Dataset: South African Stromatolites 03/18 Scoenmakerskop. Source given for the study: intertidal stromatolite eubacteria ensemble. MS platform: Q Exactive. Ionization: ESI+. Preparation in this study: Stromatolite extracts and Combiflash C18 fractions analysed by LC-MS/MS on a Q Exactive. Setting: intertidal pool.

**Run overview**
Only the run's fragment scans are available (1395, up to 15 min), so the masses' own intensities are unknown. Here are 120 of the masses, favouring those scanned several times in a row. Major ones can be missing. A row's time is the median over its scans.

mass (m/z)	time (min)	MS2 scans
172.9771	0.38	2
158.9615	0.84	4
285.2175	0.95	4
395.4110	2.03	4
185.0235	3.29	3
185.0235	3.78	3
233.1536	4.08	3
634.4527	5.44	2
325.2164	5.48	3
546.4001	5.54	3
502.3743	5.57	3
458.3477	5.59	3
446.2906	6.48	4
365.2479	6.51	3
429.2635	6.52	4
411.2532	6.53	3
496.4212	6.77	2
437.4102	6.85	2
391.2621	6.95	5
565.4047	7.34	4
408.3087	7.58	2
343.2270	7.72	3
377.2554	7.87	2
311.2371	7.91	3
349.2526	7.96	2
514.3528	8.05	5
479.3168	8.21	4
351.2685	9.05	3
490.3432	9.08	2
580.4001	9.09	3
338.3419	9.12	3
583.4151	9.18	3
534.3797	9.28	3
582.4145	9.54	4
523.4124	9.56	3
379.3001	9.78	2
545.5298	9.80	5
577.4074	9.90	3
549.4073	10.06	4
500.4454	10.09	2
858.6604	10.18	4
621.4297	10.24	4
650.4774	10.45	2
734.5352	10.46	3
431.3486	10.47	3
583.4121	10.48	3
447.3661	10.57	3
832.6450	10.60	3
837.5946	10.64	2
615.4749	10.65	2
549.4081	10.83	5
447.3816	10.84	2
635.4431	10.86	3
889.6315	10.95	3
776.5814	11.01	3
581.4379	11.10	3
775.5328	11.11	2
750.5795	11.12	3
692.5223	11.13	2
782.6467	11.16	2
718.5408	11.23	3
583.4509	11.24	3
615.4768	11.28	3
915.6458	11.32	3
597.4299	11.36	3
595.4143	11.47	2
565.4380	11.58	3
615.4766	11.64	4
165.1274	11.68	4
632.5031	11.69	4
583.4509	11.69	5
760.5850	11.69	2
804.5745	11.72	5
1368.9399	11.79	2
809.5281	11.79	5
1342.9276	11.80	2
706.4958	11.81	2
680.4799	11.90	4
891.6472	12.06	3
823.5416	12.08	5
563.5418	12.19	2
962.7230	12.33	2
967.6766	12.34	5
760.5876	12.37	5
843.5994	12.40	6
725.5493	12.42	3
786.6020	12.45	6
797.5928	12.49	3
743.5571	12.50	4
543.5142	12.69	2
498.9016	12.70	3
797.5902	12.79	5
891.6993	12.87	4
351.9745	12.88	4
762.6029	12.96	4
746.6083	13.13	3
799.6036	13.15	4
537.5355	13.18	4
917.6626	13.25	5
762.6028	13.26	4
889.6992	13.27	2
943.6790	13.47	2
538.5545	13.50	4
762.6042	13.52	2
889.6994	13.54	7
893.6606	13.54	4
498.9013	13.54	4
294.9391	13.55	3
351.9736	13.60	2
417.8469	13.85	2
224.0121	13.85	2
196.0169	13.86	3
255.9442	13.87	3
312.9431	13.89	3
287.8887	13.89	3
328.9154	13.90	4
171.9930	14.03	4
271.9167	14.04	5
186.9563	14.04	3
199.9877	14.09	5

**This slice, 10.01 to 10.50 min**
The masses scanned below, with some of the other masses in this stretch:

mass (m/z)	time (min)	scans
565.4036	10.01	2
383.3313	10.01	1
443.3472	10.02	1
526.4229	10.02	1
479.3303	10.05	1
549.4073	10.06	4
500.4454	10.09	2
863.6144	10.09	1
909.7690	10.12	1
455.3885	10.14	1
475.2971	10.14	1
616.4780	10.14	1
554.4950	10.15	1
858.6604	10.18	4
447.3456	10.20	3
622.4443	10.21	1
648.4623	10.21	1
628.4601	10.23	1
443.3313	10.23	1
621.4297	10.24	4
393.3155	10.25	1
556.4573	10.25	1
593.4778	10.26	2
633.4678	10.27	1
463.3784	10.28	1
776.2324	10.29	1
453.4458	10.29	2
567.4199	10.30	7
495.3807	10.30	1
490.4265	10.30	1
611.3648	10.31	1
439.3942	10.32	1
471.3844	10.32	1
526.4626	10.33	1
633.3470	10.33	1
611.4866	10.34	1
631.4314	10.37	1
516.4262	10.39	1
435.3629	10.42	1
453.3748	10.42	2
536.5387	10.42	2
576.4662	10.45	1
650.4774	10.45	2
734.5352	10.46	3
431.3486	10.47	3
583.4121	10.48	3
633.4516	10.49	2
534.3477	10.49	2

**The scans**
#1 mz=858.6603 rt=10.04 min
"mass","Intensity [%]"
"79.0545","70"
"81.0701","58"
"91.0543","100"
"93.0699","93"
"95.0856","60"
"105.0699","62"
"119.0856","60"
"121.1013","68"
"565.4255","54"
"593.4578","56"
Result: [M+NH4]+ of TG 52:11, C55H84O6 (rule-based lipid annotation). Only the total of carbons and double bonds is known.
Assigned peaks:
  79.0545: C6H7+
  81.0701: C6H9+
  91.0543: C7H7+
  93.0699: C7H9+
  95.0856: C7H11+
  105.0699: C8H9+
  119.0856: C9H11+
  565.4255: C37H57O4+
  593.4578: C39H61O4+

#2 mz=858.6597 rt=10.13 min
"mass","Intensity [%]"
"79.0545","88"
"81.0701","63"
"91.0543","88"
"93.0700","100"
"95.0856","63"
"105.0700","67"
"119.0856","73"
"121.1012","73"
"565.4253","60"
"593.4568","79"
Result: Lipid: TG 52:11 (C55H84O6, [M+NH4]+).
Assigned peaks:
  79.0545: C6H7+
  81.0701: C6H9+
  91.0543: C7H7+
  93.0700: C7H9+
  95.0856: C7H11+
  105.0700: C8H9+
  119.0856: C9H11+
  565.4253: C37H57O4+
  593.4568: C39H61O4+

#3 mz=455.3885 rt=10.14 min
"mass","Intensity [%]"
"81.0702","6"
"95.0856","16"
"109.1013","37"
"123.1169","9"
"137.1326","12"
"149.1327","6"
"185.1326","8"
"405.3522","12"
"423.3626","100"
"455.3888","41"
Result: Ion formula C31H51O2+; adduct and structure open. Estimated probability 1.00.
Assigned peaks:
  81.0702: C6H9+
  95.0856: C7H11+
  109.1013: C8H13+
  123.1169: C9H15+
  137.1326: C10H17+
  149.1327: C11H17+
  185.1326: C14H17+
  405.3522: C30H45+
  423.3626: C30H47O+ loss of CH4O
  455.3888: C31H51O2+ precursor

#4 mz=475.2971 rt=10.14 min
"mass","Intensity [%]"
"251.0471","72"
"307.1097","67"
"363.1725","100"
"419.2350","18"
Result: Ion C28H44O4P+, likely [M+H]+ of C28H43O4P; structure open. Estimated probability 0.99. Class: Organic phosphoric acids and derivatives.
Chance of each structure for C28H43O4P [M+H]+:
  39% bis(2,4-ditert-butylphenyl) hydrogen phosphate, CC(C)(C)c1ccc(OP(=O)(O)Oc2ccc(C(C)(C)C)cc2C(C)(C)C)c(C(C)(C)C)c1
  61% something else
Assigned peaks:
  251.0471: C12H12O4P+
  307.1097: C16H20O4P+
  363.1725: C20H28O4P+
  419.2350: C24H36O4P+ loss of C4H8

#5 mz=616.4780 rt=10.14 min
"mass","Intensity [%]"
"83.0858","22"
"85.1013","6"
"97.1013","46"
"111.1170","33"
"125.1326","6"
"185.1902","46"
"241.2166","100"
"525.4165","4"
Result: Ion C34H66NO8+, likely [M+NH4]+ of C34H62O8; structure open. Estimated probability 0.92.
Assigned peaks:
  83.0858: C6H11+
  85.1013: C6H13+
  97.1013: C7H13+
  111.1170: C8H15+
  125.1326: C9H17+
  185.1902: C12H25O+
  241.2166: C15H29O2+
  525.4165: C31H57O6+ loss of C3H9NO2

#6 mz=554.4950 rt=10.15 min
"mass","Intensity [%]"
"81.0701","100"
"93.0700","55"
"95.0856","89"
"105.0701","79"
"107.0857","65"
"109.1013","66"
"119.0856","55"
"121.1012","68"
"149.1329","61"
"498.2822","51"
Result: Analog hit: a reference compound | CCC(C)C(NC1CCC2(C)C(=CCC3C2CCC2(C)C(C(C)CCCC(C)C)CCC32)C1)C(=O)O | [M+H]+ | delta +54.0470 | +C4H6. That gives C37H63NO2 ([M+H]+). The formula is firmer than the structure.
Assigned peaks:
  81.0701: C6H9+
  93.0700: C7H9+
  95.0856: C7H11+
  105.0701: C8H9+
  107.0857: C8H11+
  109.1013: C8H13+
  119.0856: C9H11+
  149.1329: C11H17+

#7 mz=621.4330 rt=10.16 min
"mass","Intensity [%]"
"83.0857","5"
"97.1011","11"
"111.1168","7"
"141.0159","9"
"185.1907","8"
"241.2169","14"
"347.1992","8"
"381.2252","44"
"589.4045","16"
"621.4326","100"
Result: Ion C34H62NaO8+, likely [M+Na]+ of C34H62O8; structure open. This ion alone may not settle the call. Estimated probability 0.85.
Assigned peaks:
  83.0857: C6H11+
  97.1011: C7H13+
  111.1168: C8H15+
  141.0159: C4H6NaO4+
  185.1907: C12H25O+
  241.2169: C15H29O2+
  381.2252: C19H34NaO6+
  621.4326: C34H62NaO8+ precursor

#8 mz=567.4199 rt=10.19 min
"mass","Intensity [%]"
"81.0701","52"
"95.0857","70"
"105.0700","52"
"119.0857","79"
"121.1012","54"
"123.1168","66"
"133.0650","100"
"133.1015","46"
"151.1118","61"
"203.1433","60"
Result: Ion C40H55O2+, likely [M+H]+ of C40H54O2; structure open. Estimated probability 0.91. Class: Prenol lipids.
Chance of each structure for C40H54O2 [M+H]+:
  17% 3'-Hydroxyechinenone, CC(C=CC=C(C)C=CC1=C(C)CC(O)CC1(C)C)=CC=CC=C(C)C=CC=C(C)C=CC1=C(C)C(=O)CCC1(C)C
  10% 4'-hydroxyechinenone, CC(C=CC=C(C)C=CC1=C(C)C(=O)CCC1(C)C)=CC=CC=C(C)C=CC=C(C)C=CC1=C(C)C(O)CCC1(C)C
  4% CC(C=CC=C(C)C=CC1=C(C)C(=O)CCC1(C)C)=CC=CC=C(C)C=CC=C(C)C=CC1=C(C)CCC(O)C1(C)C
  69% something else
Assigned peaks:
  81.0701: C6H9+
  95.0857: C7H11+
  105.0700: C8H9+
  119.0857: C9H11+
  123.1168: C9H15+
  133.0650: C9H9O+
  151.1118: C10H15O+
  203.1433: C14H19O+

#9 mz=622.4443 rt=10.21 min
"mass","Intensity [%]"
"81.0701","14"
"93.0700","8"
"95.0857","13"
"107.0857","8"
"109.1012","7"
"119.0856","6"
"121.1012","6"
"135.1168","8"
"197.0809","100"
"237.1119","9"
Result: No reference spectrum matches. Tentative formulas, best first: C32H65NO8P+ 0.66. If right, neutral C32H64NO8P, [M+H]+. Under C32H65NO8P+: assigned ions: 237.1119 C13H17O4+, 197.0809 C10H13O4+, 135.1168 C10H15+, 119.0856 C9H11+, 109.1012 C8H13+, 107.0857 C8H11+, 95.0857 C7H11+, 93.0700 C7H9+, 81.0701 C6H9+.

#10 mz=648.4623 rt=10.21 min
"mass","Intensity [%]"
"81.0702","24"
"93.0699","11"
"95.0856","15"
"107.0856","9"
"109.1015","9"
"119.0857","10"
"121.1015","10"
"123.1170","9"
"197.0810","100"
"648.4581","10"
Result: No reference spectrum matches. Tentative formulas, best first: C41H62NO5+ 0.71; C34H67NO8P+ 0.09. Under C41H62NO5+: fragment formulas: 197.0810 C10H13O4+, 123.1170 C9H15+, 119.0857 C9H11+, 109.1015 C8H13+, 107.0856 C8H11+, 95.0856 C7H11+, 93.0699 C7H9+, 81.0702 C6H9+.

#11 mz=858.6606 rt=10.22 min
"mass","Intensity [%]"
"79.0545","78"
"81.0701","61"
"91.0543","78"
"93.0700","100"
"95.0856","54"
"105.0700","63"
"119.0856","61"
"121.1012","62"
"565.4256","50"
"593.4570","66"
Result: [M+NH4]+ of TG 52:11, C55H84O6 (rule-based lipid annotation).
Assigned peaks:
  79.0545: C6H7+
  81.0701: C6H9+
  91.0543: C7H7+
  93.0700: C7H9+
  95.0856: C7H11+
  105.0700: C8H9+
  119.0856: C9H11+
  565.4256: C37H57O4+
  593.4570: C39H61O4+

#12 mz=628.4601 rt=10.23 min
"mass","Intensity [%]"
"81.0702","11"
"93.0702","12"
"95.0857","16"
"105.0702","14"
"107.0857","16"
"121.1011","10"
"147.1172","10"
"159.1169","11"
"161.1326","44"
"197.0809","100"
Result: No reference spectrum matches. No confident formula. Low-mass fragments fit 161.1326 C12H17+, 159.1169 C12H15+, 147.1172 C11H15+, 107.0857 C8H11+, 105.0702 C8H9+, 95.0857 C7H11+, 93.0702 C7H9+, 81.0702 C6H9+.

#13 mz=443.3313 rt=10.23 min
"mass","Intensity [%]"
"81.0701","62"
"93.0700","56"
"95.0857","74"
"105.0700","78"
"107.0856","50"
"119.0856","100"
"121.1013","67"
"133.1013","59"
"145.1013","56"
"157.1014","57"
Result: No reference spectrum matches. Tentative formulas, best first: C32H43O+ 0.88. Under C32H43O+: assigned product ions: 157.1014 C12H13+, 145.1013 C11H13+, 119.0856 C9H11+, 107.0856 C8H11+, 105.0700 C8H9+, 95.0857 C7H11+, 93.0700 C7H9+, 81.0701 C6H9+.

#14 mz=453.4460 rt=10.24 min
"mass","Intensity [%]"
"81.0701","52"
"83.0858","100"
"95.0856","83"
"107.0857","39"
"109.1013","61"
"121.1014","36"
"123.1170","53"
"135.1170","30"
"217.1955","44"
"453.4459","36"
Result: Ion formula probably C33H57+. Estimated probability 0.78.
Assigned peaks:
  81.0701: C6H9+
  83.0858: C6H11+
  95.0856: C7H11+
  107.0857: C8H11+
  109.1013: C8H13+
  123.1170: C9H15+
  135.1170: C10H15+
  217.1955: C16H25+
  453.4459: C33H57+ precursor

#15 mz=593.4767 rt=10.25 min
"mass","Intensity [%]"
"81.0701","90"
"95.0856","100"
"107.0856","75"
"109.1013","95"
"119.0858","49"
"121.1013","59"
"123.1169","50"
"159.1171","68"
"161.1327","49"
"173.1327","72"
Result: Ion formula probably C36H65O6+. Estimated probability 0.78.
Assigned peaks:
  81.0701: C6H9+
  95.0856: C7H11+
  107.0856: C8H11+
  109.1013: C8H13+
  119.0858: C9H11+
  123.1169: C9H15+
  159.1171: C12H15+
  161.1327: C12H17+
  173.1327: C13H17+

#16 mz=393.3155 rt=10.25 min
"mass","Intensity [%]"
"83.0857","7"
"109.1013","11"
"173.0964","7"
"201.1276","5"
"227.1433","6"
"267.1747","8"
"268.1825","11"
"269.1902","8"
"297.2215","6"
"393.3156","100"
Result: Ion formula C28H41O+; adduct and structure open. Estimated probability 1.00. Class: Steroids and steroid derivatives.
Assigned peaks:
  83.0857: C6H11+
  109.1013: C8H13+
  173.0964: C12H13O+
  201.1276: C14H17O+
  227.1433: C16H19O+
  267.1747: C19H23O+
  268.1825: C19H24O+•
  269.1902: C19H25O+
  297.2215: C21H29O+ loss of C7H12
  393.3156: C28H41O+ precursor

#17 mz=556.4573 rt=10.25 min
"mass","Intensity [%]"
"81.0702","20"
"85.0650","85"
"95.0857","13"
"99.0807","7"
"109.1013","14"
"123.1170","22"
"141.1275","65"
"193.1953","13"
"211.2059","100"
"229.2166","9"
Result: Ion C32H62NO6+, likely [M+NH4]+ of C32H58O6; structure open. Estimated probability 0.81.
Assigned peaks:
  81.0702: C6H9+
  85.0650: C5H9O+
  95.0857: C7H11+
  99.0807: C6H11O+
  109.1013: C8H13+
  123.1170: C9H15+
  141.1275: C9H17O+
  193.1953: C14H25+
  211.2059: C14H27O+
  229.2166: C14H29O2+

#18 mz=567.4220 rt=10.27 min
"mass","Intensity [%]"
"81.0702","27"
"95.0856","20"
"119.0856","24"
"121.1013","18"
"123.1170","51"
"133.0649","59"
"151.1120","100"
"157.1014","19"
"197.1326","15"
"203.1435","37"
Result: Ion C40H55O2+, likely [M+H]+ of C40H54O2; structure open. Estimated probability 0.91. Class: Prenol lipids.
Chance of each structure for C40H54O2 [M+H]+:
  17% 3'-Hydroxyechinenone, CC(C=CC=C(C)C=CC1=C(C)CC(O)CC1(C)C)=CC=CC=C(C)C=CC=C(C)C=CC1=C(C)C(=O)CCC1(C)C
  10% 4'-hydroxyechinenone, CC(C=CC=C(C)C=CC1=C(C)C(=O)CCC1(C)C)=CC=CC=C(C)C=CC=C(C)C=CC1=C(C)C(O)CCC1(C)C
  4% CC(C=CC=C(C)C=CC1=C(C)C(=O)CCC1(C)C)=CC=CC=C(C)C=CC=C(C)C=CC1=C(C)CCC(O)C1(C)C
  69% something else
Assigned peaks:
  81.0702: C6H9+
  95.0856: C7H11+
  119.0856: C9H11+
  123.1170: C9H15+
  133.0649: C9H9O+
  151.1120: C10H15O+
  157.1014: C12H13+
  197.1326: C15H17+
  203.1435: C14H19O+

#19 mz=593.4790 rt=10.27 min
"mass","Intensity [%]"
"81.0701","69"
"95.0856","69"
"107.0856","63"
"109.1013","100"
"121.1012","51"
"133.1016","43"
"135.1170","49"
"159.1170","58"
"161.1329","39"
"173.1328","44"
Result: Ion C36H65O6+, likely [M+H]+ of C36H64O6; structure open. Estimated probability 0.71.
Assigned peaks:
  81.0701: C6H9+
  95.0856: C7H11+
  107.0856: C8H11+
  109.1013: C8H13+
  135.1170: C10H15+
  159.1170: C12H15+
  161.1329: C12H17+
  173.1328: C13H17+

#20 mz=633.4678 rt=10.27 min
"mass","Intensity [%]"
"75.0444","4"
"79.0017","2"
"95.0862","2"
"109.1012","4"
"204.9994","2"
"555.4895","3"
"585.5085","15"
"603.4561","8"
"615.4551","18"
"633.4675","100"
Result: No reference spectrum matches. No confident formula. Losses from the precursor: CH2O to 603.4561. Low-mass fragments fit 109.1012 C8H13+, 95.0862 C7H11+, 75.0444 C3H7O2+.

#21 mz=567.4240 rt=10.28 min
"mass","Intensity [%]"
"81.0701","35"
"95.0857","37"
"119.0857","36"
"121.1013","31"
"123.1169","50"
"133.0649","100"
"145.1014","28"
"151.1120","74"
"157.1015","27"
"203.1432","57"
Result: Best formula C33H58O7 as [M+H]+; not identified further.
Assigned peaks:
  81.0701: C6H9+
  95.0857: C7H11+
  119.0857: C9H11+
  123.1169: C9H15+
  133.0649: C9H9O+
  145.1014: C11H13+
  151.1120: C10H15O+
  157.1015: C12H13+
  203.1432: C14H19O+

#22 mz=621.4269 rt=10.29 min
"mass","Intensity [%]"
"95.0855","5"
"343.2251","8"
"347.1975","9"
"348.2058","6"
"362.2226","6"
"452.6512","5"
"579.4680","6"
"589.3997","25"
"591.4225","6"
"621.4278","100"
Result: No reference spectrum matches. No confident formula. Losses from the precursor: CH4O to 589.3997. Low-mass fragments fit 95.0855 C7H11+.

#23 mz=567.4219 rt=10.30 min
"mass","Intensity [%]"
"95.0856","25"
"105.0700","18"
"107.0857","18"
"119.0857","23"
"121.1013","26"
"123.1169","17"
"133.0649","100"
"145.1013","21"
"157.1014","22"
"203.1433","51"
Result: Ion C40H55O2+, likely [M+H]+ of C40H54O2; structure open. Estimated probability 0.93. Class: Prenol lipids.
Chance of each structure for C40H54O2 [M+H]+:
  17% 3'-Hydroxyechinenone, CC(C=CC=C(C)C=CC1=C(C)CC(O)CC1(C)C)=CC=CC=C(C)C=CC=C(C)C=CC1=C(C)C(=O)CCC1(C)C
  10% 4'-hydroxyechinenone, CC(C=CC=C(C)C=CC1=C(C)C(=O)CCC1(C)C)=CC=CC=C(C)C=CC=C(C)C=CC1=C(C)C(O)CCC1(C)C
  4% CC(C=CC=C(C)C=CC1=C(C)C(=O)CCC1(C)C)=CC=CC=C(C)C=CC=C(C)C=CC1=C(C)CCC(O)C1(C)C
  69% something else
Assigned peaks:
  95.0856: C7H11+
  105.0700: C8H9+
  107.0857: C8H11+
  119.0857: C9H11+
  123.1169: C9H15+
  133.0649: C9H9O+
  145.1013: C11H13+
  157.1014: C12H13+
  203.1433: C14H19O+

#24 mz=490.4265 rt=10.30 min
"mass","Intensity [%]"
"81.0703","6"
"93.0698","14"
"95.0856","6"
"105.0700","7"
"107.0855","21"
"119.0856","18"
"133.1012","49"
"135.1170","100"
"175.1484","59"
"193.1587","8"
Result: Ion formula probably C31H56NO3+. Estimated probability 0.85.
Assigned peaks:
  81.0703: C6H9+
  93.0698: C7H9+
  95.0856: C7H11+
  105.0700: C8H9+
  107.0855: C8H11+
  119.0856: C9H11+
  135.1170: C10H15+
  175.1484: C13H19+
  193.1587: C13H21O+

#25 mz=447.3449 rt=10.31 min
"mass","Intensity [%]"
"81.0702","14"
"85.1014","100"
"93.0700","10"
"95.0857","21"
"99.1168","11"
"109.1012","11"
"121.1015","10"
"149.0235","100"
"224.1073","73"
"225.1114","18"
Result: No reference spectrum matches. No confident formula. Low-mass fragments fit 109.1012 C8H13+, 99.1168 C7H15+, 95.0857 C7H11+, 93.0700 C7H9+, 85.1014 C6H13+, 81.0702 C6H9+.

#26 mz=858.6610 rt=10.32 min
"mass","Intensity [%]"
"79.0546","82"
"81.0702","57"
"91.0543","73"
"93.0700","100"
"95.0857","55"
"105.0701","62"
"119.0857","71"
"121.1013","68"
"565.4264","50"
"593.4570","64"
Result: triacylglycerol; TG 52:11; C55H84O6; [M+NH4]+.
Assigned peaks:
  79.0546: C6H7+
  81.0702: C6H9+
  91.0543: C7H7+
  93.0700: C7H9+
  95.0857: C7H11+
  105.0701: C8H9+
  119.0857: C9H11+
  565.4264: C37H57O4+
  593.4570: C39H61O4+

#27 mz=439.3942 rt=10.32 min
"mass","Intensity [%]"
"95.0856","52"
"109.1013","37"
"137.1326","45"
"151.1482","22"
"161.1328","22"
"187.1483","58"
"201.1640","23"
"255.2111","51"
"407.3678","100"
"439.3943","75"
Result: Ion formula C31H51O+; adduct and structure open. Estimated probability 0.95.
Assigned peaks:
  95.0856: C7H11+
  109.1013: C8H13+
  137.1326: C10H17+
  151.1482: C11H19+
  161.1328: C12H17+
  187.1483: C14H19+
  201.1640: C15H21+
  255.2111: C19H27+
  407.3678: C30H47+ loss of CH4O
  439.3943: C31H51O+ precursor

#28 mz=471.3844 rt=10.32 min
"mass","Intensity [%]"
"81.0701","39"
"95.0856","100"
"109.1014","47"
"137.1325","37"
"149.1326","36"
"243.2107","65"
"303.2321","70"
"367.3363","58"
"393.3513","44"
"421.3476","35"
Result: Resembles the [M+H-H2O]+ spectrum of Betulin (C=C(C)C1CCC2(CO)CCC3(C)C(CCC4C5(C)CCC(O)C(C)(C)C5CCC43C)C12, m/z 425.3778); the precursor differs by +CH2O2. That gives C31H51O3+. The link is tentative.
Assigned peaks:
  81.0701: C6H9+
  95.0856: C7H11+
  109.1014: C8H13+
  137.1325: C10H17+
  149.1326: C11H17+
  303.2321: C20H31O2+

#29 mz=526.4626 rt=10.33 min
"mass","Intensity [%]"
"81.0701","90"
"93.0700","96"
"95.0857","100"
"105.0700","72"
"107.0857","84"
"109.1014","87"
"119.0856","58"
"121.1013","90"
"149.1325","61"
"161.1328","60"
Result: Formula only (level 4): C35H59NO2, [M+H]+.
Assigned peaks:
  81.0701: C6H9+
  93.0700: C7H9+
  95.0857: C7H11+
  105.0700: C8H9+
  107.0857: C8H11+
  109.1014: C8H13+
  119.0856: C9H11+
  149.1325: C11H17+
  161.1328: C12H17+

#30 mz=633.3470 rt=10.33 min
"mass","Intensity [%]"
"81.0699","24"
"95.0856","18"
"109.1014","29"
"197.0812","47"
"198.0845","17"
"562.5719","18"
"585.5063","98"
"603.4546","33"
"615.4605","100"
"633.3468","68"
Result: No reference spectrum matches. No confident formula. Low-mass fragments fit 109.1014 C8H13+, 95.0856 C7H11+, 81.0699 C6H9+.

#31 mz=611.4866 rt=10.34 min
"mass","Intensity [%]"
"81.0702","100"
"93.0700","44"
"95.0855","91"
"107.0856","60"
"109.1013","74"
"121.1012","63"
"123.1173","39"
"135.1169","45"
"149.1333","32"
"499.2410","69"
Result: Ion formula probably C34H68NaO7+. This ion alone may not settle the call. Estimated probability 0.57.
Assigned peaks:
  81.0702: C6H9+
  93.0700: C7H9+
  95.0855: C7H11+
  107.0856: C8H11+
  109.1013: C8H13+
  123.1173: C9H15+
  135.1169: C10H15+
  149.1333: C11H17+

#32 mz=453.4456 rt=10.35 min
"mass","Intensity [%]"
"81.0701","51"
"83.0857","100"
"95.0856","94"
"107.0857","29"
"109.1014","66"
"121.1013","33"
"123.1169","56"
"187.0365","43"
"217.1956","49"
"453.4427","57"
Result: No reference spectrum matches. Tentative formulas, best first: C33H57+ 0.87. Under C33H57+: fragment formulas: 217.1956 C16H25+, 123.1169 C9H15+, 109.1014 C8H13+, 107.0857 C8H11+, 95.0856 C7H11+, 83.0857 C6H11+, 81.0701 C6H9+.

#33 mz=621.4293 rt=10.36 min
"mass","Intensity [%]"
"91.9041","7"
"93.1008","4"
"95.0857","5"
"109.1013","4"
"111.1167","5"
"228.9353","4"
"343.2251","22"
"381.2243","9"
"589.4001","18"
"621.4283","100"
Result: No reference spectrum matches. No confident formula. Low-mass fragments fit 111.1167 C8H15+, 109.1013 C8H13+, 95.0857 C7H11+.

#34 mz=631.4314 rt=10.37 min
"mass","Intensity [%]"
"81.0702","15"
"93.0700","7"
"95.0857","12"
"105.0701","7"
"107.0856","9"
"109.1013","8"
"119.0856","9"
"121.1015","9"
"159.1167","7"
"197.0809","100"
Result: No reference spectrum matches. Tentative formulas, best first: C36H59N2O7+ 0.49. Low-mass fragments fit 159.1167 C12H15+, 119.0856 C9H11+, 109.1013 C8H13+, 107.0856 C8H11+, 105.0701 C8H9+, 95.0857 C7H11+, 93.0700 C7H9+, 81.0702 C6H9+.

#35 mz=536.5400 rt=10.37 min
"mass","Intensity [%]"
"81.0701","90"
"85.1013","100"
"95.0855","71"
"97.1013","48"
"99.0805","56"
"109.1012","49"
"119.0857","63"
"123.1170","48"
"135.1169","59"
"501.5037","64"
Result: Ion formula probably C35H70NO2+. Estimated probability 0.61.
Assigned peaks:
  81.0701: C6H9+
  85.1013: C6H13+
  95.0855: C7H11+
  97.1013: C7H13+
  99.0805: C6H11O+
  109.1012: C8H13+
  119.0857: C9H11+
  123.1170: C9H15+
  135.1169: C10H15+
  501.5037: C35H65O+ loss of H2O + NH3

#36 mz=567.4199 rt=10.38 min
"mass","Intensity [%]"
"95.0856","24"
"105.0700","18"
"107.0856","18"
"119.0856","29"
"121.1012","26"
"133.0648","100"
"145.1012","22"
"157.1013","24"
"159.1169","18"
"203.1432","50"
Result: Ion C40H55O2+, likely [M+H]+ of C40H54O2; structure open. Estimated probability 0.93. Class: Prenol lipids.
Chance of each structure for C40H54O2 [M+H]+:
  17% 3'-Hydroxyechinenone, CC(C=CC=C(C)C=CC1=C(C)CC(O)CC1(C)C)=CC=CC=C(C)C=CC=C(C)C=CC1=C(C)C(=O)CCC1(C)C
  10% 4'-hydroxyechinenone, CC(C=CC=C(C)C=CC1=C(C)C(=O)CCC1(C)C)=CC=CC=C(C)C=CC=C(C)C=CC1=C(C)C(O)CCC1(C)C
  4% CC(C=CC=C(C)C=CC1=C(C)C(=O)CCC1(C)C)=CC=CC=C(C)C=CC=C(C)C=CC1=C(C)CCC(O)C1(C)C
  69% something else
Assigned peaks:
  95.0856: C7H11+
  105.0700: C8H9+
  107.0856: C8H11+
  119.0856: C9H11+
  133.0648: C9H9O+
  145.1012: C11H13+
  157.1013: C12H13+
  159.1169: C12H15+
  203.1432: C14H19O+

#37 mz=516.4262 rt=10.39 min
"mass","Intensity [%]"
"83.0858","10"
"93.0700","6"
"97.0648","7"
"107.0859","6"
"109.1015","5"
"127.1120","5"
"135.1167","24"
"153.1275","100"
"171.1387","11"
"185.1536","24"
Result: Ion C29H58NO6+, likely [M+NH4]+ of C29H54O6; structure open. Estimated probability 0.99. Class: Fatty Acyls.
Assigned peaks:
  83.0858: C6H11+
  93.0700: C7H9+
  97.0648: C6H9O+
  107.0859: C8H11+
  109.1015: C8H13+
  127.1120: C8H15O+
  135.1167: C10H15+
  153.1275: C10H17O+
  171.1387: C10H19O2+
  185.1536: C11H21O2+

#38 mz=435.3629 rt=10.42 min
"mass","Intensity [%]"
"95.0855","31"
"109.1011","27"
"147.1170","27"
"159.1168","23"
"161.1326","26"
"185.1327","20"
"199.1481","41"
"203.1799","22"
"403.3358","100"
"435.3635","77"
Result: Ion formula probably C31H47O+. Estimated probability 0.59.
Assigned peaks:
  95.0855: C7H11+
  109.1011: C8H13+
  147.1170: C11H15+
  159.1168: C12H15+
  161.1326: C12H17+
  185.1327: C14H17+
  199.1481: C15H19+
  203.1799: C15H23+
  403.3358: C30H43+ loss of CH4O
  435.3635: C31H47O+ precursor

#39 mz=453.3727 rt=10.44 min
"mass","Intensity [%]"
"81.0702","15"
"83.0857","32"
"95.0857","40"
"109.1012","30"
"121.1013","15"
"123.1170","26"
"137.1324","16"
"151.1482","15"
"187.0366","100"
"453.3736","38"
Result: Ion formula probably C31H49O2+. Estimated probability 0.89.
Assigned peaks:
  81.0702: C6H9+
  83.0857: C6H11+
  95.0857: C7H11+
  109.1012: C8H13+
  123.1170: C9H15+
  137.1324: C10H17+
  151.1482: C11H19+
  453.3736: C31H49O2+ precursor

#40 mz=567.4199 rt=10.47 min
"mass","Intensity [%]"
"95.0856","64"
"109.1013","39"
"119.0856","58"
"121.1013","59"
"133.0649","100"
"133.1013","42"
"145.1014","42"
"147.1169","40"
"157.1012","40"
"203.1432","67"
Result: Ion formula C40H55O2+; adduct and structure open. Estimated probability 0.99. Class: Prenol lipids.
Assigned peaks:
  95.0856: C7H11+
  109.1013: C8H13+
  119.0856: C9H11+
  133.0649: C9H9O+
  145.1014: C11H13+
  147.1169: C11H15+
  157.1012: C12H13+
  203.1432: C14H19O+

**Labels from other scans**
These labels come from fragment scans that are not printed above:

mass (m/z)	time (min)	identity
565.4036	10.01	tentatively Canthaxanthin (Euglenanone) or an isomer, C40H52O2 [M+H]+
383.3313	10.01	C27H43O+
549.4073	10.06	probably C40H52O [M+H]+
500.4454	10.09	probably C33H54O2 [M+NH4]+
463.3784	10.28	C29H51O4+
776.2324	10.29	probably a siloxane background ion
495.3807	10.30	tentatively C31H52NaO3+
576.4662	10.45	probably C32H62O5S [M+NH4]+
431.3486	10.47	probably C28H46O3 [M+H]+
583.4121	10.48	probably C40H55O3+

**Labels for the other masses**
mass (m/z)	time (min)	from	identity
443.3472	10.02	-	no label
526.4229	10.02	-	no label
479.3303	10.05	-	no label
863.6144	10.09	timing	probably [M+Na]+ of the molecule that gives 858.6604 (TG 52:11)
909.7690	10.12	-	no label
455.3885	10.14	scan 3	C31H51O2+
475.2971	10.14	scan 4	probably C28H43O4P [M+H]+
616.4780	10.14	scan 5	probably C34H62O8 [M+NH4]+
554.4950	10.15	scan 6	probably C37H63NO2 [M+H]+
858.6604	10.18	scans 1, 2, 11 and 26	TG 52:11, C55H84O6 [M+NH4]+
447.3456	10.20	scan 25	no label
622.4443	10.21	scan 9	no label
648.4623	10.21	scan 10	no label
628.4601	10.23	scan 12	no label
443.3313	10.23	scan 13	no label
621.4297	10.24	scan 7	probably C34H62O8 [M+Na]+
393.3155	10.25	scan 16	C28H41O+
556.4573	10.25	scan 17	probably C32H58O6 [M+NH4]+
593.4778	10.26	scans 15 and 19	probably C36H64O6 [M+H]+
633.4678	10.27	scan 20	no label
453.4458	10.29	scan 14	tentatively C33H57+
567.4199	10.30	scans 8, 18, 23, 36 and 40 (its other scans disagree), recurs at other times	probably C40H54O2 [M+H]+ (perhaps background, or a peak's tail)
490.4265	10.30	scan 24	tentatively C31H56NO3+
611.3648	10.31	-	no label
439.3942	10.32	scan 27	C31H51O+
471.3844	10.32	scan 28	C31H51O3+
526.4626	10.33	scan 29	probably C35H59NO2 [M+H]+
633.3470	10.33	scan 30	no label
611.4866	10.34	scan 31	tentatively C34H68NaO7+
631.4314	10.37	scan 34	no label
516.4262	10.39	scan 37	probably C29H54O6 [M+NH4]+
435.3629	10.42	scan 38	tentatively C31H47O+
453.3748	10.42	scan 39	tentatively C31H49O2+
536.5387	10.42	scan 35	tentatively C35H70NO2+
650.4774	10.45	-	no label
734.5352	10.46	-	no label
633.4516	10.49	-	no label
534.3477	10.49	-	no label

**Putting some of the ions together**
- At 10.18 min, 2 masses probably come from one molecule, TG 52:11 (C55H84O6): 858.6604 [M+NH4]+ and 863.6144 [M+Na]+.